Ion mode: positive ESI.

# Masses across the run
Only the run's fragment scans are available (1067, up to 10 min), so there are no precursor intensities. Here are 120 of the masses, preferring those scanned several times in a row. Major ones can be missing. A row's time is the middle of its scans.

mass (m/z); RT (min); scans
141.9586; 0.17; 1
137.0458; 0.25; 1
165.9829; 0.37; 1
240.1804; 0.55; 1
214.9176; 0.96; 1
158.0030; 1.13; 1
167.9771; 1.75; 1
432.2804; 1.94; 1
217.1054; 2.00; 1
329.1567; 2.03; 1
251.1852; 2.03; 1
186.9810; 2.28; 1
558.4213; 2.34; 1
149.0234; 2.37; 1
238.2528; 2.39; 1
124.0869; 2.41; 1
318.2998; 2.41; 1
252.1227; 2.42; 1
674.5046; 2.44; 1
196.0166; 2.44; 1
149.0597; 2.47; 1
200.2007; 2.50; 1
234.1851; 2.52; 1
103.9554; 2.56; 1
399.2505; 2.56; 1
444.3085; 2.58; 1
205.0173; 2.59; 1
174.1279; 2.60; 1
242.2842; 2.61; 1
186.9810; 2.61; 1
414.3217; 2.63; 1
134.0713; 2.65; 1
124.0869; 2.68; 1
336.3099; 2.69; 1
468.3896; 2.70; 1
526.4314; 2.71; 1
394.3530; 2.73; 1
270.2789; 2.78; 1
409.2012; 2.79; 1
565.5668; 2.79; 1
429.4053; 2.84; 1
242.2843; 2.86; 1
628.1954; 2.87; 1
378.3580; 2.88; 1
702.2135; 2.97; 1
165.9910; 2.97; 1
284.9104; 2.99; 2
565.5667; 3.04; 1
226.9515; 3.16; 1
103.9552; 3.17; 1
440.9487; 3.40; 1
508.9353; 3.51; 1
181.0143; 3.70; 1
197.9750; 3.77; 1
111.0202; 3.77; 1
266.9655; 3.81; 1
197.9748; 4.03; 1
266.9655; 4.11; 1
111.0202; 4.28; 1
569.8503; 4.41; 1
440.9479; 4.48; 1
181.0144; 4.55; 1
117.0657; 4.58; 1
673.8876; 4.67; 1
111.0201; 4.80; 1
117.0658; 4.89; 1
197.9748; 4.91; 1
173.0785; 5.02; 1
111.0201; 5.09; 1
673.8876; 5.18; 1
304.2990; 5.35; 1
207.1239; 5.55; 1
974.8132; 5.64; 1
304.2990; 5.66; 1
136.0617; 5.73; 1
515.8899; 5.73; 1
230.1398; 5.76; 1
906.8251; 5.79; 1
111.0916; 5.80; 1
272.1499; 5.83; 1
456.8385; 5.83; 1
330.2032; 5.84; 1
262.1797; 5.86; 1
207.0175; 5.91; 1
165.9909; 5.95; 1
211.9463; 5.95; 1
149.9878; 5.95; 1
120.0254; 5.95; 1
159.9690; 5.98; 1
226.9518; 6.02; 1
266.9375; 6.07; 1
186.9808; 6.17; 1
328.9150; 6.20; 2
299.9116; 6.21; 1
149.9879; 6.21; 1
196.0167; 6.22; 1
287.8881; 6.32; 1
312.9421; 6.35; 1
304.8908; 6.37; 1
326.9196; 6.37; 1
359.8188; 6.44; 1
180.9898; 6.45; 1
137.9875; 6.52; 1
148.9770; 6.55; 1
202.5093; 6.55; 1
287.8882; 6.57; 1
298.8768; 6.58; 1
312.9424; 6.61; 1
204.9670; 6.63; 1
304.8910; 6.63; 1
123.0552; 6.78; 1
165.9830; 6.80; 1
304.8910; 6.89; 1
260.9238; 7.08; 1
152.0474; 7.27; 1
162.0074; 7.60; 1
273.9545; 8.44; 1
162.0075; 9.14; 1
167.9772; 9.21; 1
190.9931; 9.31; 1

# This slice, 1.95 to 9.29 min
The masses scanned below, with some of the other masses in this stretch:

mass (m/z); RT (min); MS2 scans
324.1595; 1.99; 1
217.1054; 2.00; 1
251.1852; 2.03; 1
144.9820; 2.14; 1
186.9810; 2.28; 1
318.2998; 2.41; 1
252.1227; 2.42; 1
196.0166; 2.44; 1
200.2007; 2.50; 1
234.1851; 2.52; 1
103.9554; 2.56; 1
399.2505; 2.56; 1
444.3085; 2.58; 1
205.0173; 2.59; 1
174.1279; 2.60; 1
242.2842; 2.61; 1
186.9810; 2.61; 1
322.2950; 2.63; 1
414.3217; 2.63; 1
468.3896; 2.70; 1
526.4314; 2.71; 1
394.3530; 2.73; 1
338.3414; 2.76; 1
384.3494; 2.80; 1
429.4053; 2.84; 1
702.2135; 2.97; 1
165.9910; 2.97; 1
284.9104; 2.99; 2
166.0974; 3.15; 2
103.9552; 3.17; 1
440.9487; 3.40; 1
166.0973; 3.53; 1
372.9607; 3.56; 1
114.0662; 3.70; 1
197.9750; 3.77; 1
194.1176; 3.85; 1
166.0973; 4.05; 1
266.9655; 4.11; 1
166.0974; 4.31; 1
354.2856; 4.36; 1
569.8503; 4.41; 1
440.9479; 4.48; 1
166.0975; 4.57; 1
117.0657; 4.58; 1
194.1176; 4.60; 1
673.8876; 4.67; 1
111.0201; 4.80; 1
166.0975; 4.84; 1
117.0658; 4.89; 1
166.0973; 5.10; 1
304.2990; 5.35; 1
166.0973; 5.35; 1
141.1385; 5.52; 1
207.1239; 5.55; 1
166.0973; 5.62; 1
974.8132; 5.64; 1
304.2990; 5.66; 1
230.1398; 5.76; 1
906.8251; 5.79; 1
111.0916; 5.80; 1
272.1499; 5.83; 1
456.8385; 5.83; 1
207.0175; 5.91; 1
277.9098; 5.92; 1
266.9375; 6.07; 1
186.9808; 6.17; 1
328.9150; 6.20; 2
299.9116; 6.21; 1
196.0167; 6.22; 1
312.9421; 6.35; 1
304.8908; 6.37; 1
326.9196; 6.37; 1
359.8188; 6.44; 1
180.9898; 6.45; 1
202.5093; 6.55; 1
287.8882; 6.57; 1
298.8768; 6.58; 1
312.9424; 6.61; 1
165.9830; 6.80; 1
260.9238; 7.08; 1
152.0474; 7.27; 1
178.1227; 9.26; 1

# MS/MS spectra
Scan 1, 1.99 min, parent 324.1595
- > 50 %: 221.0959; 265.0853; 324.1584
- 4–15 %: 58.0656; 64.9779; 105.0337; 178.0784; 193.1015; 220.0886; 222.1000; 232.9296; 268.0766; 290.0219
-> Composition C20H22NO3+; not identified further.
Peak assignments:
- 58.0656: C3H8N+
- 105.0337: C7H5O+
- 193.1015: C15H13+
- 220.0886: C16H12O+•
- 221.0959: C16H13O+
- 265.0853: C17H13O3+ (loss of C3H9N)
- 324.1584: C20H22NO3+ (precursor)

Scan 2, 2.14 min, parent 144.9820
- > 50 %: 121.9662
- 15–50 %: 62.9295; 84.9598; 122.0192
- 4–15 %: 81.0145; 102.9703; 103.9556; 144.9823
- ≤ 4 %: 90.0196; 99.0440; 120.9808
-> Likely inorganic or metal-containing ion.

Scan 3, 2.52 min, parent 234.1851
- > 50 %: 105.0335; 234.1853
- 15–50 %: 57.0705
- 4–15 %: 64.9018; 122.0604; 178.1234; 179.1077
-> Likely formula C15H23NO ([M+H]+, ion C15H24NO+).
Peak assignments:
- 57.0705: C4H9+
- 105.0335: C7H5O+
- 122.0604: C7H8NO+
- 178.1234: C11H16NO+ (loss of C4H8)
- 234.1853: C15H24NO+ (precursor)
Structure candidates for C15H23NO [M+H]+, most likely first:
- N-octylbenzamide, CCCCCCCCNC(=O)c1ccccc1 12%
- N,N-dibutylbenzamide, CCCCN(CCCC)C(=O)c1ccccc1 10%
- something else 78%

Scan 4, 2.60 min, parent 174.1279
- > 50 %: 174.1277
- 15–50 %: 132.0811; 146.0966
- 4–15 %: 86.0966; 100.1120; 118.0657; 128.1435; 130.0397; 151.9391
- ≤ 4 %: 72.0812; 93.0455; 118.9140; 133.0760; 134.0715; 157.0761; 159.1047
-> Composition C12H16N+; not identified further.
Peak assignments:
- 72.0812: C4H10N+
- 86.0966: C5H12N+ (loss of C7H4)
- 118.0657: C8H8N+ (loss of C4H8)
- 132.0811: C9H10N+ (loss of C3H6)
- 146.0966: C10H12N+ (loss of C2H4)
- 159.1047: C11H13N+•
- 174.1277: C12H16N+ (precursor)

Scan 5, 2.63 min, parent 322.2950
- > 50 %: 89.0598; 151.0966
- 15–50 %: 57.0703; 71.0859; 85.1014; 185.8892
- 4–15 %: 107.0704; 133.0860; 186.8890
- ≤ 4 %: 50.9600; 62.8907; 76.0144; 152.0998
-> Likely formula C17H36O4 ([M+NH4]+, ion C17H40NO4+).
Peak assignments:
- 57.0703: C4H9+
- 71.0859: C5H11+
- 85.1014: C6H13+
- 107.0704: C4H11O3+
- 151.0966: C6H15O4+
Structure candidates for C17H36O4 [M+NH4]+, most likely first:
- 2-[2-(2-undecoxyethoxy)ethoxy]ethanol, CCCCCCCCCCCOCCOCCOCCO 56%
- something else 44%

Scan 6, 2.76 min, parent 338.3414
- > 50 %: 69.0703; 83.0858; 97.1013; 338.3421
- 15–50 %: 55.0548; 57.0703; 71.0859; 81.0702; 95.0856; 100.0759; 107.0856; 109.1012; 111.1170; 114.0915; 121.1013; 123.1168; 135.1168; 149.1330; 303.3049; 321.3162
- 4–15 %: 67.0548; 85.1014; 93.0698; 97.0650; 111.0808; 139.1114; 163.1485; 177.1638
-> Composition C22H44NO+; not identified further. Likely class: Fatty Acyls.
Peak assignments:
- 55.0548: C4H7+
- 57.0703: C4H9+
- 67.0548: C5H7+
- 69.0703: C5H9+
- 71.0859: C5H11+
- 81.0702: C6H9+
- 83.0858: C6H11+
- 85.1014: C6H13+
- 93.0698: C7H9+
- 95.0856: C7H11+
- 97.0650: C6H9O+
- 97.1013: C7H13+
- 100.0759: C5H10NO+
- 107.0856: C8H11+
- 109.1012: C8H13+
- 111.0808: C7H11O+
- 111.1170: C8H15+
- 114.0915: C6H12NO+
- 121.1013: C9H13+
- 123.1168: C9H15+
- 135.1168: C10H15+
- 139.1114: C9H15O+
- 149.1330: C11H17+
- 163.1485: C12H19+
- 177.1638: C13H21+
- 303.3049: C22H39+ (loss of H2O + NH3)
- 321.3162: C22H41O+ (loss of NH3)
- 338.3421: C22H44NO+ (precursor)

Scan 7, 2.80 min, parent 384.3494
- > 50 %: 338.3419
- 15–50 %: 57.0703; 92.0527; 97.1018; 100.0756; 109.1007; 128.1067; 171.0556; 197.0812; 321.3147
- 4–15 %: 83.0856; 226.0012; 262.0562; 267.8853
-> Formula: undetermined. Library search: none.

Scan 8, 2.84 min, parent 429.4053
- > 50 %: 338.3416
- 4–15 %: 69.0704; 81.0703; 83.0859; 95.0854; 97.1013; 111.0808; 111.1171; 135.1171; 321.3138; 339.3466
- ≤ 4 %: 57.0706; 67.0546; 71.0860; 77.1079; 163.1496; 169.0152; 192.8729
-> Composition C25H53N2O3+; not identified further.
Peak assignments:
- 69.0704: C5H9+
- 81.0703: C6H9+
- 83.0859: C6H11+
- 95.0854: C7H11+
- 97.1013: C7H13+
- 111.0808: C7H11O+
- 111.1171: C8H15+
- 135.1171: C10H15+
- 321.3138: C22H41O+
- 338.3416: C22H44NO+ (loss of C3H9NO2)

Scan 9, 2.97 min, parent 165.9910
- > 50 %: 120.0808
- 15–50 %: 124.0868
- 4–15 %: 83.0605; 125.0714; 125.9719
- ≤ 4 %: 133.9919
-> Formula: undetermined. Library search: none.

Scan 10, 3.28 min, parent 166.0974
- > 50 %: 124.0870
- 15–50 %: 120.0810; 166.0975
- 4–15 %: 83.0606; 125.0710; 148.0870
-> Likely formula C8H11N3O ([M+H]+, ion C8H12N3O+).
Peak assignments:
- 83.0606: C4H7N2+ (loss of C4H5NO)
- 124.0870: C6H10N3+ (loss of C2H2O)
- 125.0710: C6H9N2O+ (loss of C2H3N)
- 148.0870: C8H10N3+ (loss of H2O)
- 166.0975: C8H12N3O+ (precursor)

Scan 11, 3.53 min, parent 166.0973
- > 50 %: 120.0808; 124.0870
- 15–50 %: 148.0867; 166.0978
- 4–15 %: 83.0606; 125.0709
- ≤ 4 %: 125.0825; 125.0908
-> Likely formula C8H11N3O ([M+H]+, ion C8H12N3O+).
Peak assignments:
- 83.0606: C4H7N2+ (loss of C4H5NO)
- 124.0870: C6H10N3+ (loss of C2H2O)
- 125.0709: C6H9N2O+ (loss of C2H3N)
- 148.0867: C8H10N3+ (loss of H2O)
- 166.0978: C8H12N3O+ (precursor)

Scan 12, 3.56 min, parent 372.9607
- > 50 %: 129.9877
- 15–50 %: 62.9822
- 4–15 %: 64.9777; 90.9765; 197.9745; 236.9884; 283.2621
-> Likely inorganic or metal-containing ion.

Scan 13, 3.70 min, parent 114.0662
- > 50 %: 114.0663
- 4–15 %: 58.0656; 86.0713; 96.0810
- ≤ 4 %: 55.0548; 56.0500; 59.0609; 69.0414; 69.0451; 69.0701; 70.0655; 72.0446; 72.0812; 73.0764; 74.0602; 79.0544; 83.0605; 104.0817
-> Likely formula C4H7N3O ([M+H]+, ion C4H8N3O+).
Peak assignments:
- 56.0500: C3H6N+ (loss of CH2N2O)
- 58.0656: C3H8N+ (loss of CN2O)
- 59.0609: C2H7N2+ (loss of C2HNO)
- 69.0451: C3H5N2+ (loss of CH3NO)
- 72.0446: C3H6NO+ (loss of CH2N2)
- 74.0602: C3H8NO+ (loss of CN2)
- 86.0713: C3H8N3+ (loss of CO)
- 114.0663: C4H8N3O+ (precursor)

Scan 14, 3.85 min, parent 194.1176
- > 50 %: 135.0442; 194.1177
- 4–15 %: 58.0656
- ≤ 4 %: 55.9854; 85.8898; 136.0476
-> Likely formula C11H15NO2 ([M+H]+, ion C11H16NO2+).
Peak assignments:
- 58.0656: C3H8N+
- 135.0442: C8H7O2+ (loss of C3H9N)
- 194.1177: C11H16NO2+ (precursor)
Structure candidates for C11H15NO2 [M+H]+, most likely first:
- 1,3-Benzodioxolylbutanamine, CCC(N)Cc1ccc2c(c1)OCO2 9%
- CNC(C)Cc1cccc(C(=O)O)c1 (in silico) 7%
- 3-[[ethyl(methyl)amino]methyl]benzoic acid, CCN(C)Cc1cccc(C(=O)O)c1 4%
- something else 80%

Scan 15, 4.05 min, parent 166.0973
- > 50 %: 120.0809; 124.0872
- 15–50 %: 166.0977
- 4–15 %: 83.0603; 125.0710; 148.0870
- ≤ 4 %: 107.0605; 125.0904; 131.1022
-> Likely formula C8H11N3O ([M+H]+, ion C8H12N3O+).
Peak assignments:
- 83.0603: C4H7N2+ (loss of C4H5NO)
- 124.0872: C6H10N3+ (loss of C2H2O)
- 125.0710: C6H9N2O+ (loss of C2H3N)
- 148.0870: C8H10N3+ (loss of H2O)
- 166.0977: C8H12N3O+ (precursor)

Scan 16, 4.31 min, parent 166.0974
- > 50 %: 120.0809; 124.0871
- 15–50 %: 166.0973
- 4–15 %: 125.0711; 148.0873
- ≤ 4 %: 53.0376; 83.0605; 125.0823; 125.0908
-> Likely formula C8H11N3O ([M+H]+, ion C8H12N3O+).
Peak assignments:
- 124.0871: C6H10N3+ (loss of C2H2O)
- 125.0711: C6H9N2O+ (loss of C2H3N)
- 148.0873: C8H10N3+ (loss of H2O)
- 166.0973: C8H12N3O+ (precursor)

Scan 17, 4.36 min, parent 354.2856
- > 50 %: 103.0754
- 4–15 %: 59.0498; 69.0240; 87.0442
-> Likely formula C17H36O6 ([M+NH4]+, ion C17H40NO6+).
Peak assignments:
- 59.0498: C3H7O+
- 87.0442: C4H7O2+
- 103.0754: C5H11O2+
Structure candidates for C17H36O6 [M+NH4]+, most likely first:
- CCCCOCCOCCOCOCCOCCOCCCC 41%
- something else 59%

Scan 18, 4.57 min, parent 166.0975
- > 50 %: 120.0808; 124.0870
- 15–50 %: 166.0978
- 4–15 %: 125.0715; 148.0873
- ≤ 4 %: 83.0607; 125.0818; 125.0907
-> Likely formula C8H11N3O ([M+H]+, ion C8H12N3O+).
Peak assignments:
- 124.0870: C6H10N3+ (loss of C2H2O)
- 125.0715: C6H9N2O+ (loss of C2H3N)
- 148.0873: C8H10N3+ (loss of H2O)
- 166.0978: C8H12N3O+ (precursor)

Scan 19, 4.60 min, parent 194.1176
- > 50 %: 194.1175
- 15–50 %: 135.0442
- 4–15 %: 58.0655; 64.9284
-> Likely formula C11H15NO2 ([M+H]+, ion C11H16NO2+).
Peak assignments:
- 58.0655: C3H8N+
- 135.0442: C8H7O2+ (loss of C3H9N)
- 194.1175: C11H16NO2+ (precursor)
Structure candidates for C11H15NO2 [M+H]+, most likely first:
- 1,3-Benzodioxolylbutanamine, CCC(N)Cc1ccc2c(c1)OCO2 11%
- CNC(C)Cc1cccc(C(=O)O)c1 (in silico) 10%
- CCC(N)Cc1ccc2cc1OCO2 4%
- 3-[[ethyl(methyl)amino]methyl]benzoic acid, CCN(C)Cc1cccc(C(=O)O)c1 4%
- something else 71%

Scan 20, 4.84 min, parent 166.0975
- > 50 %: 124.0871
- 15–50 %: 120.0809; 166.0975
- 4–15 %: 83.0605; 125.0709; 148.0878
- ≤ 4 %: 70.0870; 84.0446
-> Likely formula C8H11N3O ([M+H]+, ion C8H12N3O+).
Peak assignments:
- 83.0605: C4H7N2+ (loss of C4H5NO)
- 124.0871: C6H10N3+ (loss of C2H2O)
- 125.0709: C6H9N2O+ (loss of C2H3N)
- 148.0878: C8H10N3+ (loss of H2O)
- 166.0975: C8H12N3O+ (precursor)

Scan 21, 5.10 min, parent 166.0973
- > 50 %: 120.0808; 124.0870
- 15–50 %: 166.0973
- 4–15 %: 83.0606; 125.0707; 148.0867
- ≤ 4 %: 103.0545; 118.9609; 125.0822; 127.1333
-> Likely formula C8H11N3O ([M+H]+, ion C8H12N3O+).
Peak assignments:
- 83.0606: C4H7N2+ (loss of C4H5NO)
- 124.0870: C6H10N3+ (loss of C2H2O)
- 125.0707: C6H9N2O+ (loss of C2H3N)
- 148.0867: C8H10N3+ (loss of H2O)
- 166.0973: C8H12N3O+ (precursor)

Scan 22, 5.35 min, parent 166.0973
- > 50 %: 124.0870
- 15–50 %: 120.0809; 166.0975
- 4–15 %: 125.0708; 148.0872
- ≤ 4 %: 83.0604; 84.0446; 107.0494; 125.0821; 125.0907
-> Likely formula C8H11N3O ([M+H]+, ion C8H12N3O+).
Peak assignments:
- 124.0870: C6H10N3+ (loss of C2H2O)
- 125.0708: C6H9N2O+ (loss of C2H3N)
- 148.0872: C8H10N3+ (loss of H2O)
- 166.0975: C8H12N3O+ (precursor)

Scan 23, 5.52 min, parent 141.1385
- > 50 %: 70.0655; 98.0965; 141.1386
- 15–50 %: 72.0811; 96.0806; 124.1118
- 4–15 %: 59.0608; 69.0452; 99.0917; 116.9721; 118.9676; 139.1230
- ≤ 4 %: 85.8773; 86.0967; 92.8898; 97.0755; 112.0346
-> Likely formula C8H16N2 ([M+H]+, ion C8H17N2+).
Peak assignments:
- 59.0608: C2H7N2+ (loss of C6H10)
- 69.0452: C3H5N2+ (loss of C5H12)
- 70.0655: C4H8N+ (loss of C4H9N)
- 72.0811: C4H10N+ (loss of C4H7N)
- 96.0806: C6H10N+ (loss of C2H7N)
- 98.0965: C6H12N+ (loss of C2H5N)
- 99.0917: C5H11N2+ (loss of C3H6)
- 124.1118: C8H14N+ (loss of NH3)
- 141.1386: C8H17N2+ (precursor)

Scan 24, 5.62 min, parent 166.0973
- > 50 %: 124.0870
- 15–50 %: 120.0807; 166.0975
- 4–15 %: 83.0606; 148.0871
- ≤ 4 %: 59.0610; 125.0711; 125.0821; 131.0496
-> Likely formula C8H11N3O ([M+H]+, ion C8H12N3O+).
Peak assignments:
- 83.0606: C4H7N2+ (loss of C4H5NO)
- 124.0870: C6H10N3+ (loss of C2H2O)
- 148.0871: C8H10N3+ (loss of H2O)
- 166.0975: C8H12N3O+ (precursor)

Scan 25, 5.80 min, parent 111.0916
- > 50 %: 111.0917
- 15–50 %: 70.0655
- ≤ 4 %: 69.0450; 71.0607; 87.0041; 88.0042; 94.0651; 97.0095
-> Composition C6H11N2+; not identified further.
Peak assignments:
- 69.0450: C3H5N2+ (loss of C3H6)
- 70.0655: C4H8N+ (loss of C2H3N)
- 111.0917: C6H11N2+ (precursor)

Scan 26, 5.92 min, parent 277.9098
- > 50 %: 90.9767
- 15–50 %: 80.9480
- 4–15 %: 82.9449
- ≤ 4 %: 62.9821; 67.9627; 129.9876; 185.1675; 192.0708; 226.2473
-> Likely inorganic or metal-containing ion.

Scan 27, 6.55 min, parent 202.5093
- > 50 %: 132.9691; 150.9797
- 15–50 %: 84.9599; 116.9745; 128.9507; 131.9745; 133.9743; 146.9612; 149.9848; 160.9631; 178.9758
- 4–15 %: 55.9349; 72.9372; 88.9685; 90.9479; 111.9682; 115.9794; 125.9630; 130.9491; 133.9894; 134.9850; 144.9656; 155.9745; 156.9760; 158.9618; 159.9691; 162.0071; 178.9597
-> Likely inorganic or metal-containing ion.

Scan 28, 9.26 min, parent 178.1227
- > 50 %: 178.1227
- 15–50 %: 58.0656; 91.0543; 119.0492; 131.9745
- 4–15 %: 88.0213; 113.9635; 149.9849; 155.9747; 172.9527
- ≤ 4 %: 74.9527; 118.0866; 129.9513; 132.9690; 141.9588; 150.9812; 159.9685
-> Composition C11H16NO+; not identified further.
Peak assignments:
- 58.0656: C3H8N+
- 91.0543: C7H7+ (loss of C4H9NO)
- 119.0492: C8H7O+ (loss of C3H9N)
- 178.1227: C11H16NO+ (precursor)

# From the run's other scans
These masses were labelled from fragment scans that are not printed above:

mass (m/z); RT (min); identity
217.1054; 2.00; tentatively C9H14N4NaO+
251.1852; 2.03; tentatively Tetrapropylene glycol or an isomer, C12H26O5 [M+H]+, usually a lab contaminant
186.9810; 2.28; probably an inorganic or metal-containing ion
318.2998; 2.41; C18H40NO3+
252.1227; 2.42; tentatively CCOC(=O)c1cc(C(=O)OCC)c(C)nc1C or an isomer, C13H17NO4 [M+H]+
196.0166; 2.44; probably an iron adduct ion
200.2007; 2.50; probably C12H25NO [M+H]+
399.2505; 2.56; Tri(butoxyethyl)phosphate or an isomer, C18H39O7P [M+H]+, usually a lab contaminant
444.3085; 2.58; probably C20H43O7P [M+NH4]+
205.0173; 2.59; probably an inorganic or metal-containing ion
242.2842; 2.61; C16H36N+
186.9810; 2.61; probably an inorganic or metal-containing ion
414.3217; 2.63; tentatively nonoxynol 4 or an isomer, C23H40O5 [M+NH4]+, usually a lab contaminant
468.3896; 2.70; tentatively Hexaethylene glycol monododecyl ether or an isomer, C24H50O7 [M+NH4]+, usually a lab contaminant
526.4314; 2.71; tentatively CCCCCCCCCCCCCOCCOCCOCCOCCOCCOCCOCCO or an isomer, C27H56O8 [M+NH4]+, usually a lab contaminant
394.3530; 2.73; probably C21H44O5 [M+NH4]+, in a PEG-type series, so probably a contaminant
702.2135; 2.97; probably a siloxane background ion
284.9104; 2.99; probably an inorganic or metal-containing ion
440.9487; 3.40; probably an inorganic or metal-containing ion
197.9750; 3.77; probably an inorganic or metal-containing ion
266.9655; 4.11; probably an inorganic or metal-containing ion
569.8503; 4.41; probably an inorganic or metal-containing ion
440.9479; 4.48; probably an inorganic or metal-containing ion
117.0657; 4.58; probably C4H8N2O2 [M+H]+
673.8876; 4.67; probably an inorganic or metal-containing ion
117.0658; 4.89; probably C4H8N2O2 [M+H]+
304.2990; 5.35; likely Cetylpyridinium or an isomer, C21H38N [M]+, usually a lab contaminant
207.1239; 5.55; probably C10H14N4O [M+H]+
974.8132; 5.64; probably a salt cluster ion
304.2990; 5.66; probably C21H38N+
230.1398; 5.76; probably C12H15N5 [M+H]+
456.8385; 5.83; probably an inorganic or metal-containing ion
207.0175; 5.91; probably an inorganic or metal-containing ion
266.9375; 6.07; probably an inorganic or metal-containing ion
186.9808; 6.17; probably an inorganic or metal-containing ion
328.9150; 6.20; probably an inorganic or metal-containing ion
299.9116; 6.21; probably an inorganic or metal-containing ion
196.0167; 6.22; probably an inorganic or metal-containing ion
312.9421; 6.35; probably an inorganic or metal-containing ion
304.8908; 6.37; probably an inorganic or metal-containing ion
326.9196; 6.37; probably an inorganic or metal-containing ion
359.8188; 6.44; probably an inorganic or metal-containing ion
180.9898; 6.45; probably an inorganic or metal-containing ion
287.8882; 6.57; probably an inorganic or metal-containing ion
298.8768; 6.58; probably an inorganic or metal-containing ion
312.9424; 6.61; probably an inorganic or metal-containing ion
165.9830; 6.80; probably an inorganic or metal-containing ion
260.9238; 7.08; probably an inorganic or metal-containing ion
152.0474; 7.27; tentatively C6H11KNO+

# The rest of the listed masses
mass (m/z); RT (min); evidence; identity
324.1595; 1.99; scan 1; C20H22NO3+
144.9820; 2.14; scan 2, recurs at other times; probably an inorganic or metal-containing ion (perhaps background, or a peak's tail)
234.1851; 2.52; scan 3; probably C15H23NO [M+H]+
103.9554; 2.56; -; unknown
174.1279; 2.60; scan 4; C12H16N+
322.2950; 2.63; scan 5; probably C17H36O4 [M+NH4]+
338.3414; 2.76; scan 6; C22H44NO+
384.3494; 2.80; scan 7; unknown
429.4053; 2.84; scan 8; C25H53N2O3+
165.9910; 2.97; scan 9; unknown
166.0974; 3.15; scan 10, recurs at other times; probably C8H11N3O [M+H]+ (perhaps background, or a peak's tail)
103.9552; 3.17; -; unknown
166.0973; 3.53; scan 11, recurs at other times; probably C8H11N3O [M+H]+ (perhaps background, or a peak's tail)
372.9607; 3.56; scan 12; probably an inorganic or metal-containing ion
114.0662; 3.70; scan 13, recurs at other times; probably C4H7N3O [M+H]+ (perhaps background, or a peak's tail)
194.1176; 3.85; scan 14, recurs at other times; probably C11H15NO2 [M+H]+ (perhaps background, or a peak's tail)
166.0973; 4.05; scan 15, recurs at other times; probably C8H11N3O [M+H]+ (perhaps background, or a peak's tail)
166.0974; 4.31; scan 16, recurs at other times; probably C8H11N3O [M+H]+ (perhaps background, or a peak's tail)
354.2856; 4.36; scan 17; probably C17H36O6 [M+NH4]+
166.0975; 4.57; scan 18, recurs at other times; probably C8H11N3O [M+H]+ (perhaps background, or a peak's tail)
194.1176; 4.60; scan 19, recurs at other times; probably C11H15NO2 [M+H]+ (perhaps background, or a peak's tail)
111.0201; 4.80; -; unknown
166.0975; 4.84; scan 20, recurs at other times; probably C8H11N3O [M+H]+ (perhaps background, or a peak's tail)
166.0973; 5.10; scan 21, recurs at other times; probably C8H11N3O [M+H]+ (perhaps background, or a peak's tail)
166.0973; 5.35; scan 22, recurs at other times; probably C8H11N3O [M+H]+ (perhaps background, or a peak's tail)
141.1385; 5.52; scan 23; probably C8H16N2 [M+H]+
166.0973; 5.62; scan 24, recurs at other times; probably C8H11N3O [M+H]+ (perhaps background, or a peak's tail)
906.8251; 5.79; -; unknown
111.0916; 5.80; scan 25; C6H11N2+
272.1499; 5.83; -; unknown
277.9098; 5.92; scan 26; probably an inorganic or metal-containing ion
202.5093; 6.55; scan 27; probably an inorganic or metal-containing ion
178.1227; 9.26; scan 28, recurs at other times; C11H16NO+ (perhaps background, or a peak's tail)